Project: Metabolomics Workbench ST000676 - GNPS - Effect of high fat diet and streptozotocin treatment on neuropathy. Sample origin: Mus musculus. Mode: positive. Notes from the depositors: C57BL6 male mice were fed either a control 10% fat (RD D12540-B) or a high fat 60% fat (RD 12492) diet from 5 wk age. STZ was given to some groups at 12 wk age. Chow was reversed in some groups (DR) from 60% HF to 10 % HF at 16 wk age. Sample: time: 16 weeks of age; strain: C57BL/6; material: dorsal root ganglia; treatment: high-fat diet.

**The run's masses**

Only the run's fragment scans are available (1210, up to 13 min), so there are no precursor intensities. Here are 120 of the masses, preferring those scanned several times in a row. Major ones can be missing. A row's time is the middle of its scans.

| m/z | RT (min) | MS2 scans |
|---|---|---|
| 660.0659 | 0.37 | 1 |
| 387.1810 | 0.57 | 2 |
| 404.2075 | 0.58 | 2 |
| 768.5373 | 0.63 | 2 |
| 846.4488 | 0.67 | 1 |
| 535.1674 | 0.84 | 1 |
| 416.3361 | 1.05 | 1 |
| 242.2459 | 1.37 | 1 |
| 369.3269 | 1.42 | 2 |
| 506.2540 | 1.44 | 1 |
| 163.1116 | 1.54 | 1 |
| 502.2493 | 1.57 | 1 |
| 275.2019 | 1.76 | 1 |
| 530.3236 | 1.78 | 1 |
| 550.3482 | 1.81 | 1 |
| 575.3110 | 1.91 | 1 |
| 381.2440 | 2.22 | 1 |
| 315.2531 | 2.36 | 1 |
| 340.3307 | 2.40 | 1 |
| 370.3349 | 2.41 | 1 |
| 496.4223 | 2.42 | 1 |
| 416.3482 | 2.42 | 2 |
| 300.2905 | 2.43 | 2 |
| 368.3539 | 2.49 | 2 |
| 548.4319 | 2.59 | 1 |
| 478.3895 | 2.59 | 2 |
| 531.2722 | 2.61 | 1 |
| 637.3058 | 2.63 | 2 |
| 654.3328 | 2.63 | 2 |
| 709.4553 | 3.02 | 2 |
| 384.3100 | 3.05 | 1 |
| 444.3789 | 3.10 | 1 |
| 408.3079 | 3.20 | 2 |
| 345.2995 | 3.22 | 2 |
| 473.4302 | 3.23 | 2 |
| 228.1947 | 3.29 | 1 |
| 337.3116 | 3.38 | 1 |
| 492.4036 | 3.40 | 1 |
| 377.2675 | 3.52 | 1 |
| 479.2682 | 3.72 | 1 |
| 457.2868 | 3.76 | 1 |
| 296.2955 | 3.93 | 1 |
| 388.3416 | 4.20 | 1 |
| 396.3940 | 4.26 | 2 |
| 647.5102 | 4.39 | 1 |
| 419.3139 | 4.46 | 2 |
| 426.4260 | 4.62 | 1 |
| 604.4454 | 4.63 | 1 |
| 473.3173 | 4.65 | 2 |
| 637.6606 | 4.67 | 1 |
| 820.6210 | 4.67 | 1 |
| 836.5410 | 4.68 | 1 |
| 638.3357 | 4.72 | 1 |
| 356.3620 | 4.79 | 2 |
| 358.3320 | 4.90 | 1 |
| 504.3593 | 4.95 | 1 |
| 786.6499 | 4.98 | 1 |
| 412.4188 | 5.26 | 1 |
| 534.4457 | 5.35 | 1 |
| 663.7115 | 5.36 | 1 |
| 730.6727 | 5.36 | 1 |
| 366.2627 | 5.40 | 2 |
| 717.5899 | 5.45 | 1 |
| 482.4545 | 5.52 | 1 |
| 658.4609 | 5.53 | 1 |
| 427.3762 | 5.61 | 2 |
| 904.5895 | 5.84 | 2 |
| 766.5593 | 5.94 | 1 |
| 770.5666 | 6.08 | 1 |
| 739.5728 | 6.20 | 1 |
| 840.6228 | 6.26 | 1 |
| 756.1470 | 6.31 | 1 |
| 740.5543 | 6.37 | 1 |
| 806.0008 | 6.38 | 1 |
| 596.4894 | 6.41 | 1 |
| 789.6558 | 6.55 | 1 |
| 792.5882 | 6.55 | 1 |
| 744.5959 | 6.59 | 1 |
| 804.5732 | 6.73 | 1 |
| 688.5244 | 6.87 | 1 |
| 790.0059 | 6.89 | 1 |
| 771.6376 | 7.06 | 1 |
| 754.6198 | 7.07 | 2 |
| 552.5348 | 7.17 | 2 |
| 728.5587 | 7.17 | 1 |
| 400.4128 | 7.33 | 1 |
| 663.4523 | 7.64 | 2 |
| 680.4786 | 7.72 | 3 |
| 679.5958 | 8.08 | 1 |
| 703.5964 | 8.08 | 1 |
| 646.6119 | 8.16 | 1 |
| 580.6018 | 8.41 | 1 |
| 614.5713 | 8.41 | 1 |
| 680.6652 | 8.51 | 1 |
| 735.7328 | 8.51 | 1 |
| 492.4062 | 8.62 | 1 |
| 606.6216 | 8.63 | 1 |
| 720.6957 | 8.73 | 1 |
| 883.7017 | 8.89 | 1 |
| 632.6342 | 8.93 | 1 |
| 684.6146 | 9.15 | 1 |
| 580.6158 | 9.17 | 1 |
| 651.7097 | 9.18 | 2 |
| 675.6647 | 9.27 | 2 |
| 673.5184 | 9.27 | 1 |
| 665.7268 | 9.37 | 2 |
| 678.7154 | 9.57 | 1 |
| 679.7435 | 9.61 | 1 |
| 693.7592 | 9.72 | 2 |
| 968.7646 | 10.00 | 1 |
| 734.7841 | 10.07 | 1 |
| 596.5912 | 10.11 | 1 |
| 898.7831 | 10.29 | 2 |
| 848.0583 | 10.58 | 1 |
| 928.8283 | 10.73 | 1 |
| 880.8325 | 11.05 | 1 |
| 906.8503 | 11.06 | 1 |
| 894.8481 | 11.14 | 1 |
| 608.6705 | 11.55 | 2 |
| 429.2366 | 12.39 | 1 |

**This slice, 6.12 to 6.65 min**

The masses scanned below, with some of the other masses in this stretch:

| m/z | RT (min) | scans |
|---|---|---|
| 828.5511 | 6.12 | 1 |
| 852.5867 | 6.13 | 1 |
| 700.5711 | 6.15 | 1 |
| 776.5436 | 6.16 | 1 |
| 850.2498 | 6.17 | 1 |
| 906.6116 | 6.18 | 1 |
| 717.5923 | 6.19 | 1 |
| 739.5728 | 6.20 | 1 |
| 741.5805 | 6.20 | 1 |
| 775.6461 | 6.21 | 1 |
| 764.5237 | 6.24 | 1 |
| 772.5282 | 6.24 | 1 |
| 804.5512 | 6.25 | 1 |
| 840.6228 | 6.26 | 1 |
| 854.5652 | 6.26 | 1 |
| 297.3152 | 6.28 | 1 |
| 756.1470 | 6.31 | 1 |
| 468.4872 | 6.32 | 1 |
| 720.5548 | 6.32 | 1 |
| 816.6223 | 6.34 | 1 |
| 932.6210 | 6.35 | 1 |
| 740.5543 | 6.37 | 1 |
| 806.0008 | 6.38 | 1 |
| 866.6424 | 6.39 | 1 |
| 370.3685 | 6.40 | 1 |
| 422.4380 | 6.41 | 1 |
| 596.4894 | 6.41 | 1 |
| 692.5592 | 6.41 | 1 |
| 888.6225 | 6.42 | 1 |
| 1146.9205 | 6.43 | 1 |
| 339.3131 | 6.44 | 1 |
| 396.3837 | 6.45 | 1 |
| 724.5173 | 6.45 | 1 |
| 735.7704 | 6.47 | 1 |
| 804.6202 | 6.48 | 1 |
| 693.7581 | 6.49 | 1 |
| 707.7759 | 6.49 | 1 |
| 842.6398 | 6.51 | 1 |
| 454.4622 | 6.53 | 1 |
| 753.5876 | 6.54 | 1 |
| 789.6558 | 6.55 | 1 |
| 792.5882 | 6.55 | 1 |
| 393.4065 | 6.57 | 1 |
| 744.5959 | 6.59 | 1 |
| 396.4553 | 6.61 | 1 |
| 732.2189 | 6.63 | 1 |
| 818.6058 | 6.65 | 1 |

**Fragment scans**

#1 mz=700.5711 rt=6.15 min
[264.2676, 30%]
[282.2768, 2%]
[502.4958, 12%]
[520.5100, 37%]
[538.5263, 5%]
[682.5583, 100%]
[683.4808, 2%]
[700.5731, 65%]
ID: A weak lead: HexCer 34:1;O2, C40H77NO8, [M+H]+. Estimated probability 0.54.
Fragment ions:
  264.2676: C18H34N+
  502.4958: C34H64NO+
  520.5100: C34H66NO2+
  682.5583: C40H76NO7+
  700.5731: C40H78NO8+ (precursor)

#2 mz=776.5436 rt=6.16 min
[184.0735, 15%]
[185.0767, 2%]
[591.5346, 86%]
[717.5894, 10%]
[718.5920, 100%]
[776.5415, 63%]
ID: Fragments are those of a phosphatidylserine. Mass fits PS 35:1, C41H78NO10P, as [M+H]+. Only the total of carbons and double bonds is known.
Fragment ions:
  591.5346: C38H71O4+
  776.5415: C41H79NO10P+ (precursor)

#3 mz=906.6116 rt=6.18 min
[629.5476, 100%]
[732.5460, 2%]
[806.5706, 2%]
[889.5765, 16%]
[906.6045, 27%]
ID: Ion C47H89NO13P+, likely [M+NH4]+ of C47H85O13P; structure open. Estimated probability 0.82. Class: Glycerophospholipids.
Fragment ions:
  629.5476: C41H73O4+
  889.5765: C47H86O13P+
  906.6045: C47H89NO13P+ (precursor)

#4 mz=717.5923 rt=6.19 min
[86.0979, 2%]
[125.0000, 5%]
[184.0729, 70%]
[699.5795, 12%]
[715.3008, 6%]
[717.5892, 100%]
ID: Lipid: SM 35:1;O2 (C40H81N2O6P, [M+H]+). Sum composition; the individual chains are not resolved.
Fragment ions:
  125.0000: C2H6O4P+
  184.0729: C5H15NO4P+
  699.5795: C40H80N2O5P+
  717.5892: C40H82N2O6P+ (precursor)

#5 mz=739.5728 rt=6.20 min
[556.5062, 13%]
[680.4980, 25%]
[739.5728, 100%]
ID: Appears at about the same time as scan 4, and the two masses fit one molecule, C40H81N2O6P, as [M+H]+ there and [M+Na]+ here. That would make the ion C40H81N2NaO6P+.
Fragment ions:
  680.4980: C37H72NNaO6P+
  739.5728: C40H81N2NaO6P+ (precursor)

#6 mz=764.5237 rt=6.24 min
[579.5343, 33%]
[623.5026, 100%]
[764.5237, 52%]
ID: [M+H]+ of PE 38:6, C43H74NO8P (rule-based lipid annotation).
Fragment ions:
  579.5343: C37H71O4+
  623.5026: C41H67O4+
  764.5237: C43H75NO8P+ (precursor)

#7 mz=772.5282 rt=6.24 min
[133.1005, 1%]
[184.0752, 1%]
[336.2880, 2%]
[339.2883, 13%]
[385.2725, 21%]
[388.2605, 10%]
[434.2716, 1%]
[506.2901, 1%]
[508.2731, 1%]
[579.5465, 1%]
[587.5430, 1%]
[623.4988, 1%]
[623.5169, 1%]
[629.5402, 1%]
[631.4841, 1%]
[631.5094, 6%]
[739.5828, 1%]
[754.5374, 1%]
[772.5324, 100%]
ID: Precursor loses C2H8NO4P to 631.5094. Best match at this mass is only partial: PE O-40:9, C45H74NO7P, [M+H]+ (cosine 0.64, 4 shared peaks). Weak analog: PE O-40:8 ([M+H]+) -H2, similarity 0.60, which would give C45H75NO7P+.

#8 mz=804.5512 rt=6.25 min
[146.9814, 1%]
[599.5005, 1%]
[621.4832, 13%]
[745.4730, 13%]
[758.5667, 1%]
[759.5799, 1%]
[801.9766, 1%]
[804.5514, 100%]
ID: Ion C44H80NNaO8P+, likely [M+Na]+ of C44H80NO8P; structure open. Estimated probability 0.73. Class: Glycerophospholipids.
Fragment ions:
  146.9814: C2H5NaO4P+
  745.4730: C41H71NaO8P+
  804.5514: C44H80NNaO8P+ (precursor)

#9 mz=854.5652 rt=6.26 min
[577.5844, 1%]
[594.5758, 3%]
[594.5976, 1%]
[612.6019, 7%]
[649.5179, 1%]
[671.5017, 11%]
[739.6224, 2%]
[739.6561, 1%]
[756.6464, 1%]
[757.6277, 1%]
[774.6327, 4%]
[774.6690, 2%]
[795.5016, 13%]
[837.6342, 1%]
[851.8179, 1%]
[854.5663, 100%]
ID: Best ion formula, uncertain: C50H81NO8P+. This spectrum alone may not be enough to confirm it.

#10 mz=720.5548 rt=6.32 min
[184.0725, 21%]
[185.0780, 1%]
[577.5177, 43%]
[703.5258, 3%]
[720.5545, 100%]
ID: Ion formula C39H79NO8P+; adduct and structure open. Estimated probability 0.98. Class: Glycerophospholipids.
Fragment ions:
  184.0725: C5H15NO4P+
  577.5177: C37H69O4+
  703.5258: C39H76O8P+
  720.5545: C39H79NO8P+ (precursor)

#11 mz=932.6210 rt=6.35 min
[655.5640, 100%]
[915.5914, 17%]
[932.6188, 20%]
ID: Ion C49H91NO13P+, likely [M+NH4]+ of C49H87O13P; structure open. Estimated probability 1.00. Class: Glycerophospholipids.
Fragment ions:
  655.5640: C43H75O4+
  915.5914: C49H88O13P+
  932.6188: C49H91NO13P+ (precursor)

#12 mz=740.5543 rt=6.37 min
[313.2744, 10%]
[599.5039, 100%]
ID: Best ion formula, uncertain: C42H79NO7P+. This scan alone may not settle the call. Estimated probability 0.81.
Fragment ions:
  313.2744: C19H37O3+
  599.5039: C39H67O4+

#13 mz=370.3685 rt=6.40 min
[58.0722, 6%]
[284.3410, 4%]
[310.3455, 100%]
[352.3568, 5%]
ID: Ion formula C23H48NO2+; adduct and structure open. Estimated probability 0.99.
Fragment ions:
  310.3455: C21H44N+
  352.3568: C23H46NO+

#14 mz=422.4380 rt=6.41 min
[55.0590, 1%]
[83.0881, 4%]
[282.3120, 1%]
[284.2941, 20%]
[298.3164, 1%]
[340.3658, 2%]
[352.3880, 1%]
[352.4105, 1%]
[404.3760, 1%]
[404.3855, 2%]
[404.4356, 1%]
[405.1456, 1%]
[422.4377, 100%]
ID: Best ion formula, uncertain: C28H56NO+. This scan alone may not settle the call. Estimated probability 0.82.
Fragment ions:
  284.2941: C18H38NO+
  422.4377: C28H56NO+ (precursor)

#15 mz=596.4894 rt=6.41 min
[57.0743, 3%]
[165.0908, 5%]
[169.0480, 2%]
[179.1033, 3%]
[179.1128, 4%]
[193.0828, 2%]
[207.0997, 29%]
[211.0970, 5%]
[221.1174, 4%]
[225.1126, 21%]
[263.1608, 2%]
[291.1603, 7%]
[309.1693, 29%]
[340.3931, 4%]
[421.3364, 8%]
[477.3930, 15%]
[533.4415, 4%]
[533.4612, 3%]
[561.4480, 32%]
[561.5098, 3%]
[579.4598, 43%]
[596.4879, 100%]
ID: Best ion formula, uncertain: C35H66NO6+. Estimated probability 0.66.
Fragment ions:
  165.0908: C10H13O2+
  211.0970: C11H15O4+
  221.1174: C13H17O3+
  225.1126: C12H17O4+
  309.1693: C17H25O5+
  340.3931: C23H50N+
  477.3930: C30H53O4+
  561.4480: C35H61O5+
  579.4598: C35H63O6+
  596.4879: C35H66NO6+ (precursor)

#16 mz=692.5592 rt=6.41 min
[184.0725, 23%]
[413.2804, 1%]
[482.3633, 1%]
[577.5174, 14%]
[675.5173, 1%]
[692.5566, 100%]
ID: ether phosphatidylcholine; PC O-30:0; C38H78NO7P; [M+H]+. Only the total of carbons and double bonds is known.
Fragment ions:
  184.0725: C5H15NO4P+
  577.5174: C37H69O4+
  692.5566: C38H79NO7P+ (precursor)

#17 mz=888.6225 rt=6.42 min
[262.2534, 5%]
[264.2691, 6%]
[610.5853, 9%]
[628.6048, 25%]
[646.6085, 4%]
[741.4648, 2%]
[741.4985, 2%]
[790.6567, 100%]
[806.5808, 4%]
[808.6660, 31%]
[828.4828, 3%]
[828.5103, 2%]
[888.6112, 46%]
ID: A weak lead: SHexCer 42:3;O2, C48H89NO11S, [M+H]+. Estimated probability 0.99.
Fragment ions:
  262.2534: C18H32N+
  264.2691: C18H34N+
  790.6567: C48H88NO7+
  808.6660: C48H90NO8+
  888.6112: C48H90NO11S+ (precursor)

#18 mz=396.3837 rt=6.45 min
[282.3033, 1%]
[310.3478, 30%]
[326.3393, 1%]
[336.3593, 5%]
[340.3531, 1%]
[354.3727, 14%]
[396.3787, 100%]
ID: Precursor loses C2H2O to 354.3727. Formula candidates: C25H50NO2+, score 0.80. If right, neutral C25H49NO2, [M+H]+. Assuming C25H50NO2+: fragment formulas: 354.3727 C23H48NO+, 326.3393 C21H44NO+, 310.3478 C21H44N+.

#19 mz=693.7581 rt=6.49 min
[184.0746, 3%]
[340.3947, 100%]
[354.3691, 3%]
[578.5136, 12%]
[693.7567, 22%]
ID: Formula candidates: C46H97N2O+, score 0.21.

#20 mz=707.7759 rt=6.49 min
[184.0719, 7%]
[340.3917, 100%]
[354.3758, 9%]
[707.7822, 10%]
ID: Formula candidates: C47H99N2O+, score 0.16.

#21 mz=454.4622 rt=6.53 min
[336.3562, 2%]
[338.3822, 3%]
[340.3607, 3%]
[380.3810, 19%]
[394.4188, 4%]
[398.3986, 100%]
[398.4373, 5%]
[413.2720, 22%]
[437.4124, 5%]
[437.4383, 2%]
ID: Best ion formula, uncertain: C29H60NO2+. Estimated probability 0.79.
Fragment ions:
  398.3986: C25H52NO2+
  398.4373: C26H56NO+

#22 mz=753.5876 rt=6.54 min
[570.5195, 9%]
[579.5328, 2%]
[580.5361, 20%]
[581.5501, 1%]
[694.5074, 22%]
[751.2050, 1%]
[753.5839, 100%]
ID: Best ion formula, uncertain: C41H83N2NaO6P+. Estimated probability 0.86. Class: Sphingolipids.
Fragment ions:
  570.5195: C36H69NNaO2+
  753.5839: C41H83N2NaO6P+ (precursor)

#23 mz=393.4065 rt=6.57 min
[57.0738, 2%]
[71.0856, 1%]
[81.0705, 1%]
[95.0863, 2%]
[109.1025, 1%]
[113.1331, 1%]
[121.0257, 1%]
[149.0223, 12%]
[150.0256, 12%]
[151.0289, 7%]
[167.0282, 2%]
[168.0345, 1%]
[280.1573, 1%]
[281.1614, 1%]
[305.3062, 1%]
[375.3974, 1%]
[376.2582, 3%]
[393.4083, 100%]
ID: Precursor loses H2O to 375.3974. Fragments with one fitting formula: 113.1331 C8H17+, 81.0705 C6H9+, 71.0856 C5H11+.

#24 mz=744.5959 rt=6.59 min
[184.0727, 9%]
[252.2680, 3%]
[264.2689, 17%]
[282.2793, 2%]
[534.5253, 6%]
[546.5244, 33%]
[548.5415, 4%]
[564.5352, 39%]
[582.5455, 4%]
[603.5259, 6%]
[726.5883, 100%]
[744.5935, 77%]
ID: A weak lead: HexCer 36:1;O3, C42H81NO9, [M+H]+. Estimated probability 0.54.
Fragment ions:
  264.2689: C18H34N+
  534.5253: C35H68NO2+
  546.5244: C36H68NO2+
  564.5352: C36H70NO3+
  582.5455: C36H72NO4+
  726.5883: C42H80NO8+
  744.5935: C42H82NO9+ (precursor)

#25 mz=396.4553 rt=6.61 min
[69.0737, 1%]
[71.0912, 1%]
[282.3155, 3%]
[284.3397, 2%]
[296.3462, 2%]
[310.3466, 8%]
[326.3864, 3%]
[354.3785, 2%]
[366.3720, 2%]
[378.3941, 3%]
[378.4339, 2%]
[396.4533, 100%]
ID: Best ion formula, uncertain: C27H58N+.

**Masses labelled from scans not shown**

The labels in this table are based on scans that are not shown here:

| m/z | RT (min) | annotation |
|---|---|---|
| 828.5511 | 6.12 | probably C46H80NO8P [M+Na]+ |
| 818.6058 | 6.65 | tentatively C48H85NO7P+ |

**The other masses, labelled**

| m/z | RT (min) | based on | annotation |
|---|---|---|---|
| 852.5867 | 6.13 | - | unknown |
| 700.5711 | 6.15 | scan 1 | tentatively HexCer 34:1;O2, C40H77NO8 [M+H]+ |
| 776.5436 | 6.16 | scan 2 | PS 35:1, C41H78NO10P [M+H]+ |
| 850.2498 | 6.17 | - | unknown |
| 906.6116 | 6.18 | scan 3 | probably C47H85O13P [M+NH4]+ |
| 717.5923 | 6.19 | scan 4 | SM 35:1;O2, C40H81N2O6P [M+H]+ |
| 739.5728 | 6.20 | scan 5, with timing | probably [M+Na]+ of the molecule that gives 717.5923 (SM 35:1;O2) |
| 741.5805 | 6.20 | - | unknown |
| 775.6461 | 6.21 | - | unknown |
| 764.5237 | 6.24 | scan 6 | PE 38:6, C43H74NO8P [M+H]+ |
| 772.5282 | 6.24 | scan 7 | unknown |
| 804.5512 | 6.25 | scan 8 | probably C44H80NO8P [M+Na]+ |
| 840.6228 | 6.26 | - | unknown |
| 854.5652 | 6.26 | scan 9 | tentatively C50H81NO8P+ |
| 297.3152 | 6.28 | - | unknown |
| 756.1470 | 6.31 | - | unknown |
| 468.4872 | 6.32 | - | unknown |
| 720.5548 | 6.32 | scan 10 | C39H79NO8P+ |
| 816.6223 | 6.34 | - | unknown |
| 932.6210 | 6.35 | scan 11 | probably C49H87O13P [M+NH4]+ |
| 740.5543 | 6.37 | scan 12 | tentatively C42H79NO7P+ |
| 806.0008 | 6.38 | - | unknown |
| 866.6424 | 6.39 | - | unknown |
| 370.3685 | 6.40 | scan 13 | C23H48NO2+ |
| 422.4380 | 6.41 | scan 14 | tentatively C28H56NO+ |
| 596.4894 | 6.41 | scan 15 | tentatively C35H66NO6+ |
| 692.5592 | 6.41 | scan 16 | PC O-30:0, C38H78NO7P [M+H]+ |
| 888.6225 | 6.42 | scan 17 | tentatively SHexCer 42:3;O2, C48H89NO11S [M+H]+ |
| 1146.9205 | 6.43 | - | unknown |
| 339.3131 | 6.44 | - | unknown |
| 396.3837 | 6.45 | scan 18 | unknown |
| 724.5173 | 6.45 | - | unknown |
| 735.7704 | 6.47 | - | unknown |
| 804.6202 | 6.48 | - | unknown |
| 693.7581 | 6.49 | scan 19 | unknown |
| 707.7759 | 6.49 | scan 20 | unknown |
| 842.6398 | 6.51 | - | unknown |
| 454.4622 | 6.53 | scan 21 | tentatively C29H60NO2+ |
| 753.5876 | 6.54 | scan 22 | tentatively C41H83N2NaO6P+ |
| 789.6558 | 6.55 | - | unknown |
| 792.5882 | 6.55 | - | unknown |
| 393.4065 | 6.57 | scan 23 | unknown |
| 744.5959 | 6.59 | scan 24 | tentatively HexCer 36:1;O3, C42H81NO9 [M+H]+ |
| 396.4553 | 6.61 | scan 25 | tentatively C27H58N+ |
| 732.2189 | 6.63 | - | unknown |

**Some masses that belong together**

- At 6.19 min, 2 masses probably come from one molecule, SM 35:1;O2 (C40H81N2O6P): 717.5923 [M+H]+ and 739.5728 [M+Na]+.